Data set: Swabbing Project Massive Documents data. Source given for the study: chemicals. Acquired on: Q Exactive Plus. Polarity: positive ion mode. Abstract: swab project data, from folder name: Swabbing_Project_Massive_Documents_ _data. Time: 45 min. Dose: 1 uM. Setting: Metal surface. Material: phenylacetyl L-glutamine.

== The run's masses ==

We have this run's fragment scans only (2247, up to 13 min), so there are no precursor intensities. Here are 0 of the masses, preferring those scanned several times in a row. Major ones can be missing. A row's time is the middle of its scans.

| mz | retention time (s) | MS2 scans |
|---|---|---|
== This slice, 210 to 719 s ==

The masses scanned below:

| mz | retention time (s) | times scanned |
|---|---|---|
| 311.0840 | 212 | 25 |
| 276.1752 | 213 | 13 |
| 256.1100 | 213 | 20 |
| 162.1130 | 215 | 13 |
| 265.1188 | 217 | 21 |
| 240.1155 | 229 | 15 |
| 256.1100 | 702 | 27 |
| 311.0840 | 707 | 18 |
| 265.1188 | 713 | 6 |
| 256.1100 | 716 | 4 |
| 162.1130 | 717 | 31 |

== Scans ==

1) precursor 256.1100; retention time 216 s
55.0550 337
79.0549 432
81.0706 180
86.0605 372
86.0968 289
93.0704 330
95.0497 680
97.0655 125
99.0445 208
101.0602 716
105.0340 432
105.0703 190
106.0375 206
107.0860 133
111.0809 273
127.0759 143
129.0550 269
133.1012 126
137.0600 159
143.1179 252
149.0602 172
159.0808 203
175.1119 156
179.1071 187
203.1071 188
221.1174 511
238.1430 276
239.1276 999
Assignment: By mass alone: 95.0497 C6H7O+, 93.0704 C7H9+, 86.0605 C4H8NO+, 79.0549 C6H7+, 55.0550 C4H7+. No confident formula. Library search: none.

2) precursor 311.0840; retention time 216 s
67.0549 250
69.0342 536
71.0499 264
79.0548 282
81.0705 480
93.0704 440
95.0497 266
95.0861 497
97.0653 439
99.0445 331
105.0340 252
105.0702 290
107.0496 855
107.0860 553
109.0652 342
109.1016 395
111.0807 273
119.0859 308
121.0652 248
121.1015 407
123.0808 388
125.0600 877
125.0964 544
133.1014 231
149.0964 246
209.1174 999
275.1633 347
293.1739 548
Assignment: Tentatively Sulfadimethoxine, COc1cc(NS(=O)(=O)c2ccc(N)cc2)nc(OC)n1 or a related isomer (C12H14N4O4S, [M+H]+). A better scan would help confirm this. Confidence 0.66.
Chance of each structure for C12H14N4O4S [M+H]+:
27% Sulfadimethoxine, COc1cc(NS(=O)(=O)c2ccc(N)cc2)nc(OC)n1
6% Sulfadoxine, COc1ncnc(NS(=O)(=O)c2ccc(N)cc2)c1OC
4% sulphamoprine, COc1cc(OC)nc(NS(=O)(=O)c2ccc(N)cc2)n1
63% other

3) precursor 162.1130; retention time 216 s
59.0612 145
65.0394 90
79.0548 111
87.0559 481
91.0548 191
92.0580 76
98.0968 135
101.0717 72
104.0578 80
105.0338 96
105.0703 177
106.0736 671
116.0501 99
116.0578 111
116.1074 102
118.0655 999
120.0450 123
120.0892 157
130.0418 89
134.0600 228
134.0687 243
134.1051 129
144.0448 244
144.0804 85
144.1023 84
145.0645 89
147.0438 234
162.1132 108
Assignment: Losses from the precursor: CH2O2 to 116.1074, CH2O2 + H2O to 98.0968. Fragments: 144.1023 C7H14NO2+, 116.1074 C6H14NO+, 98.0968 C6H12N+, 91.0548 C7H7+, 79.0548 C6H7+, 65.0394 C5H5+. Composition C7H16NO3+; not identified further. Much of the strong signal is not assigned to this ion.

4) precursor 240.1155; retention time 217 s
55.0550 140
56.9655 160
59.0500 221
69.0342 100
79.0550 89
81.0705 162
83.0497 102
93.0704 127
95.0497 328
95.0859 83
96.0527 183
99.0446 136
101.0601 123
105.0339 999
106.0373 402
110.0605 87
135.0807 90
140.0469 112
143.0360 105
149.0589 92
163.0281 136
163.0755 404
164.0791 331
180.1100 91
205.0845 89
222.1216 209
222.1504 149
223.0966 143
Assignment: By mass alone: 95.0497 C6H7O+, 93.0704 C7H9+, 81.0705 C6H9+, 59.0500 C3H7O+, 55.0550 C4H7+. No confident formula. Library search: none.

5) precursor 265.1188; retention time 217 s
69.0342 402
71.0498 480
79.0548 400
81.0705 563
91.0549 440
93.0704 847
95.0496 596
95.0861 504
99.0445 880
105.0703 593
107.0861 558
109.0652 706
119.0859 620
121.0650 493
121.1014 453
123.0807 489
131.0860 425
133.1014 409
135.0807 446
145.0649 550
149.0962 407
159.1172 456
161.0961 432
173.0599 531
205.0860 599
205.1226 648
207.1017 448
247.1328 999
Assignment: Composition C13H17N2O4+; not identified further. Confidence 0.98. Likely class: Carboxylic acids and derivatives. A better scan would help confirm this.

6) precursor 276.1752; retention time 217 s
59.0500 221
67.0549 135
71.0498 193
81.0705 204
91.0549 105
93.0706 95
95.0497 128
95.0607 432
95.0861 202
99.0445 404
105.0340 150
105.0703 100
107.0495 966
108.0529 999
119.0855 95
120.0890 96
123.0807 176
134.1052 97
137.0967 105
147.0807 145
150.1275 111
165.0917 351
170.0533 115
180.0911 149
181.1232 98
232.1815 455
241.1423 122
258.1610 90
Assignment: Ion formula probably C20H22N+. This spectrum alone may not be enough to confirm it. Much of the strong signal is not assigned to this ion.

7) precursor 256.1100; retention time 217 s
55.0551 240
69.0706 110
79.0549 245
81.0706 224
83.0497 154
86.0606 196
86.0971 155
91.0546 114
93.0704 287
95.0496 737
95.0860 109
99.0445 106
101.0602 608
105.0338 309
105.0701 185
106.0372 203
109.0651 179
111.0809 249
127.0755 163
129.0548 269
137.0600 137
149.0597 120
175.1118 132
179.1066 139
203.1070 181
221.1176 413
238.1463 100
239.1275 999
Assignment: By mass alone: 93.0704 C7H9+, 86.0606 C4H8NO+, 81.0706 C6H9+, 79.0549 C6H7+, 55.0551 C4H7+. No confident formula. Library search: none.

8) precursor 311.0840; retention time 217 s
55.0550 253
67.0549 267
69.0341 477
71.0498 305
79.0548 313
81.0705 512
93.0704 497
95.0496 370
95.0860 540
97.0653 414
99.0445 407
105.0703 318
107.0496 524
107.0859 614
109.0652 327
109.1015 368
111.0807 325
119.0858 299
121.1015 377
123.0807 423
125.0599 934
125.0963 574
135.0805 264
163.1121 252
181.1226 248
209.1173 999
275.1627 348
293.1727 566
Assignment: [M+H]+ of C12H14N4O4S; probably Sulfadimethoxine, COc1cc(NS(=O)(=O)c2ccc(N)cc2)nc(OC)n1 or a near isomer. A better scan would help confirm this. Confidence 0.75.
Chance of each structure for C12H14N4O4S [M+H]+:
31% Sulfadimethoxine, COc1cc(NS(=O)(=O)c2ccc(N)cc2)nc(OC)n1
6% Sulfadoxine, COc1ncnc(NS(=O)(=O)c2ccc(N)cc2)c1OC
5% sulphamoprine, COc1cc(OC)nc(NS(=O)(=O)c2ccc(N)cc2)n1
58% other

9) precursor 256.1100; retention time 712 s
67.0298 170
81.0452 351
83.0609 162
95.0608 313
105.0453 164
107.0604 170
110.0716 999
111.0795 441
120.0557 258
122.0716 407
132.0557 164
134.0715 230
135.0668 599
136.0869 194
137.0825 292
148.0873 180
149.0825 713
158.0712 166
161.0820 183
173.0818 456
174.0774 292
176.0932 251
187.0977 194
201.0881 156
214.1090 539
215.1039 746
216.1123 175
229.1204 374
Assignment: Probably not a sample metabolite as such: magnesium adduct ion, MgC18H16+. Confidence 0.51.

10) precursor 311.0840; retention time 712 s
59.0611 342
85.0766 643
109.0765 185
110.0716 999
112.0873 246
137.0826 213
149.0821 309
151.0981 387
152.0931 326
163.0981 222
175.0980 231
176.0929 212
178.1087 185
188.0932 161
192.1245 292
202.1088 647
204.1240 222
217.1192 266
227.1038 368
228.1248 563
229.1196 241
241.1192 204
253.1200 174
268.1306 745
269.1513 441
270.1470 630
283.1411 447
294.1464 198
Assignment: By mass alone: 109.0765 C6H9N2+, 85.0766 C4H9N2+, 59.0611 C2H7N2+. No confident formula. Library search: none.

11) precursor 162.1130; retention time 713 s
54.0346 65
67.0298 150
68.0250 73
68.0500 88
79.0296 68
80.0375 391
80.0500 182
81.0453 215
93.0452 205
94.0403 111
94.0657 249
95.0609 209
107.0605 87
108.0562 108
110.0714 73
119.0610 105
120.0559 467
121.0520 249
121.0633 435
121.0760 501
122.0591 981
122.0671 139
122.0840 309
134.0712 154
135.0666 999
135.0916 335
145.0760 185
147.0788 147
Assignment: Composition C7H16NO3+; not identified further. A better scan would help confirm this.

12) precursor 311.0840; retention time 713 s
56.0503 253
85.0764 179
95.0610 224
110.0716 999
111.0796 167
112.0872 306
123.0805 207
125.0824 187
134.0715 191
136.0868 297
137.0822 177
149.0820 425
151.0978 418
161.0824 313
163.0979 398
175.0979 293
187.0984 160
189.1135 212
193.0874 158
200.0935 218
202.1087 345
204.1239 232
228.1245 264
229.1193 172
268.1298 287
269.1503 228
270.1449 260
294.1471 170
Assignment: By mass alone: 95.0610 C5H7N2+, 85.0764 C4H9N2+, 56.0503 C3H6N+. No confident formula. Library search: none.

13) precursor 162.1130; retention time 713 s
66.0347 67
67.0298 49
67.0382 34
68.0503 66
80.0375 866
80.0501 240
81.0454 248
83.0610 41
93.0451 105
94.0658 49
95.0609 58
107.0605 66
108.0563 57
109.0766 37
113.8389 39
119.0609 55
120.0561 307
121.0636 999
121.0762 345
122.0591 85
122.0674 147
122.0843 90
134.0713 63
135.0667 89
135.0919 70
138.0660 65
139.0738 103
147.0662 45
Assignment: Composition C7H16NO3+; not identified further. A better scan would help confirm this. Much of the strong signal is not assigned to this ion.

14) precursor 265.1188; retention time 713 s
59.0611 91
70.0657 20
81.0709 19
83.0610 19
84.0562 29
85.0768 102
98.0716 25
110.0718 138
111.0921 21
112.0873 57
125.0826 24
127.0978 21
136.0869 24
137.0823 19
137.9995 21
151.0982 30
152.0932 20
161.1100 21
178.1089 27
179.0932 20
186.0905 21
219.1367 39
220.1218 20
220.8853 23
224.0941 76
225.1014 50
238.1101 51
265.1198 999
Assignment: Formula candidates: C13H17N2O4+ 0.56. The first would be C13H16N2O4 as [M+H]+. Under C13H17N2O4+: assigned product ions: 186.0905 C12H12NO+, 111.0921 C6H11N2+, 85.0768 C4H9N2+, 83.0610 C4H7N2+, 70.0657 C4H8N+, 59.0611 C2H7N2+. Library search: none.

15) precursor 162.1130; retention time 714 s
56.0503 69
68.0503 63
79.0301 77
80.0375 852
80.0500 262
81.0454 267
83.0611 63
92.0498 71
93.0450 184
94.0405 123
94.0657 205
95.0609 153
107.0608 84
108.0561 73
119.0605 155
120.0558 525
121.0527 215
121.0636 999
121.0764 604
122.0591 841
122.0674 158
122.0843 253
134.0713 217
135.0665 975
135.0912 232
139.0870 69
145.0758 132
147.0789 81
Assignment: Composition C7H16NO3+; not identified further. A better scan would help confirm this. Much of the strong signal is not assigned to this ion.

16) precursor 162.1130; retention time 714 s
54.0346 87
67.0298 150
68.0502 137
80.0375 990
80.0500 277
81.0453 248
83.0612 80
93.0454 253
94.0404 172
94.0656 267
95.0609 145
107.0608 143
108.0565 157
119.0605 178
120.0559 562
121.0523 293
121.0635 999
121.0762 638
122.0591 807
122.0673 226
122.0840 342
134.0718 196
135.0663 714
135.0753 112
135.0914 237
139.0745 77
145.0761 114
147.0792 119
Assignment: Composition C7H16NO3+; not identified further. A better scan would help confirm this. Much of the strong signal is not assigned to this ion.

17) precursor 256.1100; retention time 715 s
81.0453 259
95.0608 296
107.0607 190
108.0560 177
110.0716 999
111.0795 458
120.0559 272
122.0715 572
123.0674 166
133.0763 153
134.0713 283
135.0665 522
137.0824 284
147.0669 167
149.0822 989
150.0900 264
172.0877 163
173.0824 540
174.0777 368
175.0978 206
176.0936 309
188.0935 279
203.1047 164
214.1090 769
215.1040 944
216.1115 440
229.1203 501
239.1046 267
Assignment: Probably not a sample metabolite as such: magnesium adduct ion, MgC18H16+. Confidence 0.51.

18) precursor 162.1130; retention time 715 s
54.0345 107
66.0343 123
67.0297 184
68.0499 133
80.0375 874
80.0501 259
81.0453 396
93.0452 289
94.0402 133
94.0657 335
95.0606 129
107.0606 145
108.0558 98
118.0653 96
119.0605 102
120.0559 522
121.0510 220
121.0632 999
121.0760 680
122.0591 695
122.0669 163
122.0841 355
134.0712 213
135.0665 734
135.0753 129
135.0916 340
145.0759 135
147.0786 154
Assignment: Composition C7H16NO3+; not identified further. A better scan would help confirm this. Much of the strong signal is not assigned to this ion.

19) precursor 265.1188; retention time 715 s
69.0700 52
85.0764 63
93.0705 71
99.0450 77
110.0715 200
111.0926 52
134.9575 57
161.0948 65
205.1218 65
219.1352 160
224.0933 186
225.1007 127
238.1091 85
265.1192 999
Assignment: Ion formula probably C13H17N2O4+. A better scan would help confirm this. Confidence 0.85.

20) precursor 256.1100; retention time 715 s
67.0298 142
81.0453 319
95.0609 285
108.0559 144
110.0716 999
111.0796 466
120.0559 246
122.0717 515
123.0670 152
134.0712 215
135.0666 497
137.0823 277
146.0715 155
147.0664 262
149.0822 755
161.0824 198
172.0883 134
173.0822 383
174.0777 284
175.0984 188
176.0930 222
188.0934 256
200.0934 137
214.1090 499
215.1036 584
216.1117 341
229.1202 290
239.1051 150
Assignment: Probably not a sample metabolite as such: magnesium adduct ion, MgC18H16+. Confidence 0.51.

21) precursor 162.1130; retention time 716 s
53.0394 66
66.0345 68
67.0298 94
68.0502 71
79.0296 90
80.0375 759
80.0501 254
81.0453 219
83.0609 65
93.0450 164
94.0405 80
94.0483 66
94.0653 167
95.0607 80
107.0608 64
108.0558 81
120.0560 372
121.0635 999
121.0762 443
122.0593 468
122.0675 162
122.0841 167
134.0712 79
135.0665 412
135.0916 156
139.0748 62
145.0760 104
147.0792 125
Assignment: Composition C7H16NO3+; not identified further. A better scan would help confirm this. Much of the strong signal is not assigned to this ion.

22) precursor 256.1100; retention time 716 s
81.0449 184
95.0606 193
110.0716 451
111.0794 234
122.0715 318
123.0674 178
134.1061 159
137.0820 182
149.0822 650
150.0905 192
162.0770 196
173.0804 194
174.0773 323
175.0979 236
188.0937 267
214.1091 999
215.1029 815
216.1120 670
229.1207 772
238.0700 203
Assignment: Probably not a sample metabolite as such: magnesium adduct ion, MgC18H16+. Confidence 0.51.

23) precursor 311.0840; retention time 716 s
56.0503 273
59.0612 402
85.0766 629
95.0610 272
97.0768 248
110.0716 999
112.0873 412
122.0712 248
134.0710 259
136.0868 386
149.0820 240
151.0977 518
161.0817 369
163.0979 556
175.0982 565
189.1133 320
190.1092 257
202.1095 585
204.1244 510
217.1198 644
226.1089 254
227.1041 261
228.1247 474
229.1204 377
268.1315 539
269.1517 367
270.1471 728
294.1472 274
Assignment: By mass alone: 97.0768 C5H9N2+, 95.0610 C5H7N2+, 85.0766 C4H9N2+, 59.0612 C2H7N2+, 56.0503 C3H6N+. No confident formula. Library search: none.

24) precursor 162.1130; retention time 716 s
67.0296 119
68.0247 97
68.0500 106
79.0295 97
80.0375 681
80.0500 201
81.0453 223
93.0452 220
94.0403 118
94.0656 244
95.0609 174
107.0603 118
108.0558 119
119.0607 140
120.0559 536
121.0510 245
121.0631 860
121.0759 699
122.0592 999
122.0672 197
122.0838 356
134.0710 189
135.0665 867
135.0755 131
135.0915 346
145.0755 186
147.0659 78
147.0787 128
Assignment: Composition C7H16NO3+; not identified further. A better scan would help confirm this. Much of the strong signal is not assigned to this ion.

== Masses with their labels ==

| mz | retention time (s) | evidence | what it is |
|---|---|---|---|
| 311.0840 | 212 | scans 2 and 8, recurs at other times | likely Sulfadimethoxine or an isomer, C12H14N4O4S [M+H]+, often an added standard (perhaps background, or a peak's tail) |
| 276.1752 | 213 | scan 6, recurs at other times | tentatively C20H22N+ (the spectrum may be mixed) (perhaps background, or a peak's tail) |
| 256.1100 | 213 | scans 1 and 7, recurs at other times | unknown (perhaps background, or a peak's tail) |
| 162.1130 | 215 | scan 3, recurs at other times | probably C7H16NO3+ (the spectrum may be mixed) (perhaps background, or a peak's tail) |
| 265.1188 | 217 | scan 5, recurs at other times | probably C13H17N2O4+ (perhaps background, or a peak's tail) |
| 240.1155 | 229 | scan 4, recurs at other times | unknown (perhaps background, or a peak's tail) |
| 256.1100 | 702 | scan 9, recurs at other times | probably a magnesium adduct ion (perhaps background, or a peak's tail) |
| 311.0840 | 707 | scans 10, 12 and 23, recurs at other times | unknown (perhaps background, or a peak's tail) |
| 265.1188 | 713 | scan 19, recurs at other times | tentatively C13H17N2O4+ (perhaps background, or a peak's tail) |
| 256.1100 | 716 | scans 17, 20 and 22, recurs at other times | probably a magnesium adduct ion (perhaps background, or a peak's tail) |
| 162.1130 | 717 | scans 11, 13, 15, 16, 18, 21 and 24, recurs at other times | probably C7H16NO3+ (perhaps background, or a peak's tail) |